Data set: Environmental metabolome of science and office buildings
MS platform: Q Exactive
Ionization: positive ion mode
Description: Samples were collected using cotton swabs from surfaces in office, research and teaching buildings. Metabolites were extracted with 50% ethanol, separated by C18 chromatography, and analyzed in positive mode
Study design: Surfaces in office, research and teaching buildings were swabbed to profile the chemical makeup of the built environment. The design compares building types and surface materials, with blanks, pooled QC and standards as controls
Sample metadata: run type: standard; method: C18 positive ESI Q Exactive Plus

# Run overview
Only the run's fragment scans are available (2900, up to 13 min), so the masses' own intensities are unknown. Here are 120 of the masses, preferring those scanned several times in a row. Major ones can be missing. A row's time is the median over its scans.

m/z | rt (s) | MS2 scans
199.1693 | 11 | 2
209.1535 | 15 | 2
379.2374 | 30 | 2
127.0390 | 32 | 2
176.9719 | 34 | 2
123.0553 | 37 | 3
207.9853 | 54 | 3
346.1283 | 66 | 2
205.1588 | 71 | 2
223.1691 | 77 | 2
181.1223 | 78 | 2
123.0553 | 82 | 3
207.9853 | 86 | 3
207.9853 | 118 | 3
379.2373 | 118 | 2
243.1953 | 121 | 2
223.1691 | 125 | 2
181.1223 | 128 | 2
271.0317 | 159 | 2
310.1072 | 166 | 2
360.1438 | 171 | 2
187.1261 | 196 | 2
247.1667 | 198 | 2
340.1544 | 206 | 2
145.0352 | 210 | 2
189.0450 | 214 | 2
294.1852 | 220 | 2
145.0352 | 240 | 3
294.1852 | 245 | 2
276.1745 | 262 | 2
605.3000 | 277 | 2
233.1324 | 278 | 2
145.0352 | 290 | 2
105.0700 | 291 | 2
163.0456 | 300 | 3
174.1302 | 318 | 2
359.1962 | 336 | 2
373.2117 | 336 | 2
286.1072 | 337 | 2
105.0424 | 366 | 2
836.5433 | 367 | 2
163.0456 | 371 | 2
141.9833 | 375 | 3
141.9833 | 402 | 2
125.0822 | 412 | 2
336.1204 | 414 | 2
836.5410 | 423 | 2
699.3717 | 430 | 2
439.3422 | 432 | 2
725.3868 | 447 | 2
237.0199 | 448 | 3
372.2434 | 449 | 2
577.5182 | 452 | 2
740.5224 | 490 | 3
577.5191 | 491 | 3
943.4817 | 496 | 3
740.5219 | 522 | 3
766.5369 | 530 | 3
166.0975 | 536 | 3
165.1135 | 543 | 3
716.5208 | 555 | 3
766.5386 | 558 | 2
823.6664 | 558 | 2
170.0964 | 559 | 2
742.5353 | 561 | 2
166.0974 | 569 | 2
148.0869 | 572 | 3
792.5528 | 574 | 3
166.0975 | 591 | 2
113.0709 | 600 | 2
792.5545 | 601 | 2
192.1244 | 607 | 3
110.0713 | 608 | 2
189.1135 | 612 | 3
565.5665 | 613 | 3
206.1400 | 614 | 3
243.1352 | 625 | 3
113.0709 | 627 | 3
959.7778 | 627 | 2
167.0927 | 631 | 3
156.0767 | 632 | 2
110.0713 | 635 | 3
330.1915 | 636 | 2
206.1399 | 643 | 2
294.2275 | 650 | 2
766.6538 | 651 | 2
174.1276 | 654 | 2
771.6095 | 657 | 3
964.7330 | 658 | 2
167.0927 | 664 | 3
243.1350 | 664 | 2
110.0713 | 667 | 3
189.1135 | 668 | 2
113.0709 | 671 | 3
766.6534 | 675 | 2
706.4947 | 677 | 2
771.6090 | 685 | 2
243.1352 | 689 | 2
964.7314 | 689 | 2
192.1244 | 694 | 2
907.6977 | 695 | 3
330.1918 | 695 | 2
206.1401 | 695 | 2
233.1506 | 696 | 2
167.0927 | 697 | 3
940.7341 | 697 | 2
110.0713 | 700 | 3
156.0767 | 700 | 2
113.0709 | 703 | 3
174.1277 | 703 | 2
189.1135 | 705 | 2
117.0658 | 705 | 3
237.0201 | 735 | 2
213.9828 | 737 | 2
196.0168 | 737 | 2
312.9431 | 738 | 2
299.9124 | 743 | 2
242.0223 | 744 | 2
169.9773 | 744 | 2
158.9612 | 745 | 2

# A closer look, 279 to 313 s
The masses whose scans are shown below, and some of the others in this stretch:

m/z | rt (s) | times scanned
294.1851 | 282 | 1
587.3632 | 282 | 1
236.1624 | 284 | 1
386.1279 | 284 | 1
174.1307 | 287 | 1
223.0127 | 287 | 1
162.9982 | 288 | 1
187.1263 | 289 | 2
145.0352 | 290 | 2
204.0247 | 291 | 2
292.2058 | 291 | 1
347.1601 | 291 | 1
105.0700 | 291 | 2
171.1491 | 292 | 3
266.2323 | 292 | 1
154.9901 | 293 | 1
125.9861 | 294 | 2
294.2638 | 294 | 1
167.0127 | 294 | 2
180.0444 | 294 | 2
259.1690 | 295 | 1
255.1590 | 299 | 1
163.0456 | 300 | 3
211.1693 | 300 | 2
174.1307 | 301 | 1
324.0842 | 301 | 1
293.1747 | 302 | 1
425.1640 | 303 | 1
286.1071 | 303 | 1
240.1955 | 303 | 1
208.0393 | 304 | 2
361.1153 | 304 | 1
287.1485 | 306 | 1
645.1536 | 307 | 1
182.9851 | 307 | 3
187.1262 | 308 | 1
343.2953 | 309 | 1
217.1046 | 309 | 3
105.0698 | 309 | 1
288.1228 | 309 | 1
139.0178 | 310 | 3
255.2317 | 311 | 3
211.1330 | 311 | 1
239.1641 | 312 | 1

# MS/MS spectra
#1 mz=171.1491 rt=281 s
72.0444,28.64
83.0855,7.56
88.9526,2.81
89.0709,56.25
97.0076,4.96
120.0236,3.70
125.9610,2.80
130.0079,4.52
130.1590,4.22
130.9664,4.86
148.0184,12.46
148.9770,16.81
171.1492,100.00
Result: Tentatively 3-Cyclohexyl-1,1-dimethylurea, CN(C)C(=O)NC1CCCCC1 or a related isomer (C9H18N2O, [M+H]+). (p = 0.57).
Peaks:
72.0444 C3H6NO+ loss of C6H13N
83.0855 C6H11+ loss of C3H8N2O
89.0709 C3H9N2O+ loss of C6H10
171.1492 precursor
Candidates for C9H18N2O [M+H]+, with the chance of each:
3-Cyclohexyl-1,1-dimethylurea, CN(C)C(=O)NC1CCCCC1, p=48%
none of these, p=52%

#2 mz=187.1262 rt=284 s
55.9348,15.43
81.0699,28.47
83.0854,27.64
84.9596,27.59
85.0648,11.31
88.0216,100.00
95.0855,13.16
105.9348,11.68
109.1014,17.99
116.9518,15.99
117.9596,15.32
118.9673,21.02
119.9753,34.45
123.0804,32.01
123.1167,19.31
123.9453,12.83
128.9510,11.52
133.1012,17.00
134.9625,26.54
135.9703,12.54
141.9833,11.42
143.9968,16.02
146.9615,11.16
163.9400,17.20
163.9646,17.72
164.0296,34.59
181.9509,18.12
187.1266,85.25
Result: Best ion formula, uncertain: C9H19N2S+. This spectrum alone may not be enough to confirm it.

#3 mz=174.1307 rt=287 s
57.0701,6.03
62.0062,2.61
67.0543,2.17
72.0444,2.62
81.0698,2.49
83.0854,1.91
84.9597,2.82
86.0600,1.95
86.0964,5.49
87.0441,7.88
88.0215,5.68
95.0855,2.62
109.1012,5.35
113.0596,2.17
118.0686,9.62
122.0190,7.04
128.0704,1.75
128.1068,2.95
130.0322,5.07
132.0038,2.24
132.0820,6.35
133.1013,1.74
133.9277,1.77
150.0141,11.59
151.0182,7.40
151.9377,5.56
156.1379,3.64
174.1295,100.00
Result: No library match. Formula: undetermined. Precursor loses C4H8 to 118.0686. Small ions: 86.0964 C5H12N+, 83.0854 C6H11+, 57.0701 C4H9+. Commonly read as 86.0964 (leucine or isoleucine immonium), though other structures fit.

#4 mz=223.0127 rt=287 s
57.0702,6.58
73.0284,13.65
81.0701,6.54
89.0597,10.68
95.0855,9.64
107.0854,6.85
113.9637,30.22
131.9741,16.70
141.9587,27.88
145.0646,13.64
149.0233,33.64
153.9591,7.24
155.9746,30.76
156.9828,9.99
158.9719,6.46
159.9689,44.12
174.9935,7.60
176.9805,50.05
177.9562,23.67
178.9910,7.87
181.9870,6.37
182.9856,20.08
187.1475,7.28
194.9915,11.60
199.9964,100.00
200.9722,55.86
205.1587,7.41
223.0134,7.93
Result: Likely inorganic or metal-containing ion. (p = 0.80)

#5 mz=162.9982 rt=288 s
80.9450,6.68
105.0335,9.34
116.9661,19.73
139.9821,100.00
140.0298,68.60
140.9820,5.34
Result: Likely inorganic or metal-containing ion. This scan alone may not settle the call. (p = 0.78)

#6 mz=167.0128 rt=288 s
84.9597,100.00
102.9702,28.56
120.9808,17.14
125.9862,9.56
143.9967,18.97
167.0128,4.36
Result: Likely inorganic or metal-containing ion. (p = 0.80)

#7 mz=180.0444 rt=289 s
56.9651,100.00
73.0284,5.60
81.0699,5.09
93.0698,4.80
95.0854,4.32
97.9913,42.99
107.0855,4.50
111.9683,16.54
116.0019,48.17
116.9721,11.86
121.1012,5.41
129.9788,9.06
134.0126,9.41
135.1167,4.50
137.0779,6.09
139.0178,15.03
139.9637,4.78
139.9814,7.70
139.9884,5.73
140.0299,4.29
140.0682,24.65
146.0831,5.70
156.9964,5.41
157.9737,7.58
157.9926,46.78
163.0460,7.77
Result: Reads as calcium adduct ion (CaC6H10N3O+). (p = 0.52)

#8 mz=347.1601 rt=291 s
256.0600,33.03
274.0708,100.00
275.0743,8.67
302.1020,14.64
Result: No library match. Formula candidates: C18H23N2O5+ 0.59. The first would be C18H22N2O5 as [M+H]+. Assuming C18H23N2O5+: assigned product ions: 302.1020 C16H16NO5+, 274.0708 C14H12NO5+. Precursor loses C2H7N to 302.1020.

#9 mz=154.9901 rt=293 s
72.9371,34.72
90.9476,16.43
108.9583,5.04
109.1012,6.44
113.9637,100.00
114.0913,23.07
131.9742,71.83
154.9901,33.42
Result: Likely inorganic or metal-containing ion. (p = 0.80)

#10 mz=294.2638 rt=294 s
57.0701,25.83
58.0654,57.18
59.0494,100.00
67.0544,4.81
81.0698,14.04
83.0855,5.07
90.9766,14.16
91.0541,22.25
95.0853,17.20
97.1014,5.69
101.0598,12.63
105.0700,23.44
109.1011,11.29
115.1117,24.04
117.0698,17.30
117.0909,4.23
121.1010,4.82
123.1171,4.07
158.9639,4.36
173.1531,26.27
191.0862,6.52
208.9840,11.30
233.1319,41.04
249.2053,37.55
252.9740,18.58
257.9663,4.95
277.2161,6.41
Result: Best ion formula, uncertain: C15H36NO4+. This spectrum alone may not be enough to confirm it. (p = 0.76).
Peaks:
57.0701 C4H9+
59.0494 C3H7O+
67.0544 C5H7+
81.0698 C6H9+
83.0855 C6H11+
91.0541 C7H7+
95.0853 C7H11+
97.1014 C7H13+
101.0598 C5H9O2+
105.0700 C8H9+
109.1011 C8H13+
115.1117 C7H15O+
117.0909 C6H13O2+
121.1010 C9H13+
123.1171 C9H15+
249.2053 C13H29O4+ loss of C2H7N

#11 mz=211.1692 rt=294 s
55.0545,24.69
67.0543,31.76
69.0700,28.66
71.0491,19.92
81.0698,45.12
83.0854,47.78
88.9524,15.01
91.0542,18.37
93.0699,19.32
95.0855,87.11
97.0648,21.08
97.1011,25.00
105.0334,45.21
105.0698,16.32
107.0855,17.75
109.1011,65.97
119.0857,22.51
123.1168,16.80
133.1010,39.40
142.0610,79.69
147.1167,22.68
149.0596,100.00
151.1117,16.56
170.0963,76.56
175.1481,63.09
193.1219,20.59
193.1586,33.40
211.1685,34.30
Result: The ion is C13H23O2+. (p = 1.00).
Peaks:
55.0545 C4H7+
67.0543 C5H7+
69.0700 C5H9+
71.0491 C4H7O+
81.0698 C6H9+
83.0854 C6H11+
91.0542 C7H7+
93.0699 C7H9+
95.0855 C7H11+
97.0648 C6H9O+
97.1011 C7H13+
105.0698 C8H9+
107.0855 C8H11+
109.1011 C8H13+
123.1168 C9H15+ loss of C4H8O2
133.1010 C10H13+
147.1167 C11H15+
151.1117 C10H15O+ loss of C3H8O
175.1481 C13H19+ loss of 2 H2O
193.1586 C13H21O+ loss of H2O
211.1685 precursor

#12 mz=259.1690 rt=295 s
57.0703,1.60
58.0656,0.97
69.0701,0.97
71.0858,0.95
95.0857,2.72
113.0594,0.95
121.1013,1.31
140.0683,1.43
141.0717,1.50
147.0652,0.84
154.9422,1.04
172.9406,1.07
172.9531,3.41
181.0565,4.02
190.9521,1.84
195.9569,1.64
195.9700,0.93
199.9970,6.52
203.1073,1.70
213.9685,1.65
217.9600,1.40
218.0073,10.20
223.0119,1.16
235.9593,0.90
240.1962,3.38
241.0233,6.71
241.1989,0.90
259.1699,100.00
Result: Best ion formula, uncertain: C17H23O2+. May be an in-source fragment.

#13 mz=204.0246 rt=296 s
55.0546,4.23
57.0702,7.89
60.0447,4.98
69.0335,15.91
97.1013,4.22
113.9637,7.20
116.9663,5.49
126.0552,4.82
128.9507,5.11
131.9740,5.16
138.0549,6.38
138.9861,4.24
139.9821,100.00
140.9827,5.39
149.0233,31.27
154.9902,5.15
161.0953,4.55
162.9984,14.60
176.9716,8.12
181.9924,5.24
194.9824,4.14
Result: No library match. Formula: undetermined.

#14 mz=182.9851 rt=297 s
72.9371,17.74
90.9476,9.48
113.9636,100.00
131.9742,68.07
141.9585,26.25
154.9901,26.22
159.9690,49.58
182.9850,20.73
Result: Likely inorganic or metal-containing ion. (p = 0.80)

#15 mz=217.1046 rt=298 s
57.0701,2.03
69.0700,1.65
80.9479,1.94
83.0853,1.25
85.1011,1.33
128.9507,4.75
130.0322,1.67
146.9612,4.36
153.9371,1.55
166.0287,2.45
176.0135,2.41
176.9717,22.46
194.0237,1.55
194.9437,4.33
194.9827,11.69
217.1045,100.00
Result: Best ion formula, uncertain: C8H18NaO5+. This spectrum alone may not be enough to confirm it.

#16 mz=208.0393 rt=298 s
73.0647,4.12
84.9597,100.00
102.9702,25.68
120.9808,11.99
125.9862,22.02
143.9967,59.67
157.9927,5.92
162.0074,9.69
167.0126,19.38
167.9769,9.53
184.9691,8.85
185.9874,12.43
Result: Reads as calcium adduct ion (CaC7H10N3O2+). (p = 0.63)

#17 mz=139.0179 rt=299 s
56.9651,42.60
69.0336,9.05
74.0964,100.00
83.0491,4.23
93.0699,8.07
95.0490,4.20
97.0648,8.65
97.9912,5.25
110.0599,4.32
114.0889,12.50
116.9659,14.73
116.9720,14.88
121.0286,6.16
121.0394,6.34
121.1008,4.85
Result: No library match. Formula: undetermined.

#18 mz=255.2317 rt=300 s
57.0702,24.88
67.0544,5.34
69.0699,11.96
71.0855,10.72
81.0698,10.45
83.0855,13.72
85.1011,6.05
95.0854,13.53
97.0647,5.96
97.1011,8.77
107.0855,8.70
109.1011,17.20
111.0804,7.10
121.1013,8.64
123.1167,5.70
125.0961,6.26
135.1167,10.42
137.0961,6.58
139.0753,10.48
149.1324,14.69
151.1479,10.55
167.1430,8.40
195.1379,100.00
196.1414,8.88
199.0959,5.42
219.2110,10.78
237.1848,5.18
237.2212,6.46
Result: C16H31O2+; most likely C16H30O2 as [M+H]+. No structure assigned. (p = 0.78).
Peaks:
57.0702 C4H9+
67.0544 C5H7+
69.0699 C5H9+
71.0855 C5H11+
81.0698 C6H9+
83.0855 C6H11+
85.1011 C6H13+
95.0854 C7H11+
97.0647 C6H9O+
97.1011 C7H13+
107.0855 C8H11+
109.1011 C8H13+
111.0804 C7H11O+
121.1013 C9H13+
123.1167 C9H15+
125.0961 C8H13O+
135.1167 C10H15+
137.0961 C9H13O+
151.1479 C11H19+
167.1430 C11H19O+ loss of C5H12O
219.2110 C16H27+ loss of 2 H2O
237.2212 C16H29O+ loss of H2O

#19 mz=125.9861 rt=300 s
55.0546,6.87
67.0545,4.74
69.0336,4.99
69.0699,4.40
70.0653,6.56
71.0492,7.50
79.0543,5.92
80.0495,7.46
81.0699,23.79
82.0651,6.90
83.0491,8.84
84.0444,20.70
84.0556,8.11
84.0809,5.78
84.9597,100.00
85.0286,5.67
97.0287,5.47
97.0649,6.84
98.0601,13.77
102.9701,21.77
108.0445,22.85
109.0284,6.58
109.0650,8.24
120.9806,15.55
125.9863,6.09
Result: Reads as calcium adduct ion (CaC3H4NO2+). (p = 0.65)

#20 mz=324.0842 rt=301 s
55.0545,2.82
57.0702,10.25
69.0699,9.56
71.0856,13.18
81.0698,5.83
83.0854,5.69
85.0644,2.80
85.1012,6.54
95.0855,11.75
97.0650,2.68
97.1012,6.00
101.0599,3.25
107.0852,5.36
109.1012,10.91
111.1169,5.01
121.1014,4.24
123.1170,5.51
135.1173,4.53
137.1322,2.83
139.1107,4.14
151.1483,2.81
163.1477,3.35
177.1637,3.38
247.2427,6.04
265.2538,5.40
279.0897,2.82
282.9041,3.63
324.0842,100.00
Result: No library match. Formula candidates: C11H19NO8P+ 0.25. Small ions: 123.1170 C9H15+, 121.1014 C9H13+, 111.1169 C8H15+, 109.1012 C8H13+, 107.0852 C8H11+, 101.0599 C5H9O2+, 97.1012 C7H13+, 97.0650 C6H9O+, 95.0855 C7H11+, 85.1012 C6H13+, 85.0644 C5H9O+, 83.0854 C6H11+, 81.0698 C6H9+, 71.0856 C5H11+, 69.0699 C5H9+, 57.0702 C4H9+, 55.0545 C4H7+.

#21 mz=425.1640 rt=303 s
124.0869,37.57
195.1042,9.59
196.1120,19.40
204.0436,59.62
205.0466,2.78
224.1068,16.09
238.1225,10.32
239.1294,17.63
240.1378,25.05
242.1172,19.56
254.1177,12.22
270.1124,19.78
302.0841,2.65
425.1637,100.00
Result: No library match. Formula candidates: C22H25N4O3S+ 0.76. The first would be C22H24N4O3S as [M+H]+. Assuming C22H25N4O3S+: fragments: 302.0841 C16H16NO3S+, 270.1124 C16H16NO3+, 254.1177 C16H16NO2+, 242.1172 C15H16NO2+, 239.1294 C14H15N4+, 124.0869 C6H10N3+.

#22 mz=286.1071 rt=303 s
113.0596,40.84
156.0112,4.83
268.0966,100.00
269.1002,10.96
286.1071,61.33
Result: Likely Coumarin 343, O=C(O)c1cc2cc3c4c(c2oc1=O)CCCN4CCC3 (C16H15NO4, [M+H]+). (p = 0.81). Likely class: Coumarins and derivatives.
Peaks:
113.0596 C6H9O2+
268.0966 C16H14NO3+ loss of H2O
286.1071 precursor
Candidates for C16H15NO4 [M+H]+, with the chance of each:
Coumarin 343, O=C(O)c1cc2cc3c4c(c2oc1=O)CCCN4CCC3, p=81%
none of these, p=19%

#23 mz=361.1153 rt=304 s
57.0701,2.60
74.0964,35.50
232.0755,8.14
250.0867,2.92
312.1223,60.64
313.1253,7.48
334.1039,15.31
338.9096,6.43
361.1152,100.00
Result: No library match. Formula: undetermined. Precursor loses HCN to 334.1039. Small ions: 74.0964 C4H12N+.

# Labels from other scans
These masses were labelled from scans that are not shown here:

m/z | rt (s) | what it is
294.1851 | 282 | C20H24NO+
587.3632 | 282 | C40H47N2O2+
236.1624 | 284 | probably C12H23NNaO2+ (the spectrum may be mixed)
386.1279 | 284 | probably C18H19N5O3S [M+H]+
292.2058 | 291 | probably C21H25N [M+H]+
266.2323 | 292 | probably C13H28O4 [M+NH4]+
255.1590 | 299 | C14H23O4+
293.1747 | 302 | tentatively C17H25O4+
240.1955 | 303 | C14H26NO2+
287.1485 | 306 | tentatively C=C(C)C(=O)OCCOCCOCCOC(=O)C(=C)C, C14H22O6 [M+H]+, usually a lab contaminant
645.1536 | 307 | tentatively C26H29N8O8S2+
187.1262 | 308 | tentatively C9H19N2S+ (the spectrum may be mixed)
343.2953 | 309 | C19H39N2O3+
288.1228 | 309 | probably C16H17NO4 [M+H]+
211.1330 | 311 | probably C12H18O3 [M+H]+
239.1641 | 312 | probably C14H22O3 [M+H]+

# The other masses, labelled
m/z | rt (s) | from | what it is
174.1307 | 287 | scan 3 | unlabelled
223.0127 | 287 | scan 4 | probably an inorganic or metal-containing ion
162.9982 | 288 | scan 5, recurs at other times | probably an inorganic or metal-containing ion (perhaps background, or a peak's tail)
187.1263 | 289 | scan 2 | tentatively C9H19N2S+
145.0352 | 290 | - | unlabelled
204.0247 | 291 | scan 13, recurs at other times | unlabelled (perhaps background, or a peak's tail)
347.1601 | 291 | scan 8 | unlabelled
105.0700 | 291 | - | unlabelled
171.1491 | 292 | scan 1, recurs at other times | tentatively 3-Cyclohexyl-1,1-dimethylurea or an isomer, C9H18N2O [M+H]+ (perhaps background, or a peak's tail)
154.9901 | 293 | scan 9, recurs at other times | probably an inorganic or metal-containing ion (perhaps background, or a peak's tail)
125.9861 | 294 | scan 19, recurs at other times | probably a calcium adduct ion (perhaps background, or a peak's tail)
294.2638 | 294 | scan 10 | tentatively C15H36NO4+
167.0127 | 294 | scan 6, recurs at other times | probably an inorganic or metal-containing ion (perhaps background, or a peak's tail)
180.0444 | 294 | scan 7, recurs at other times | probably a calcium adduct ion (perhaps background, or a peak's tail)
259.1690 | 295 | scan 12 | tentatively C17H23O2+
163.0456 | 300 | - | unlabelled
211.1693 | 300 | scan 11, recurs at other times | C13H23O2+ (perhaps background, or a peak's tail)
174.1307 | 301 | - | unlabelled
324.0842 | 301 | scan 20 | unlabelled
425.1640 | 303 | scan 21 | unlabelled
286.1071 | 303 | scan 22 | likely Coumarin 343, C16H15NO4 [M+H]+, usually a lab contaminant
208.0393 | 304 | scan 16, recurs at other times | probably a calcium adduct ion (perhaps background, or a peak's tail)
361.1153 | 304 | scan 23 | unlabelled
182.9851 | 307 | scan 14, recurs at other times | probably an inorganic or metal-containing ion (perhaps background, or a peak's tail)
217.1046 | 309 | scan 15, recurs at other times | tentatively C8H18NaO5+ (perhaps background, or a peak's tail)
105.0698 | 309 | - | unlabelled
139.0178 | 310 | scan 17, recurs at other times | unlabelled (perhaps background, or a peak's tail)
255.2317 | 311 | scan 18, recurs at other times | probably C16H30O2 [M+H]+ (perhaps background, or a peak's tail)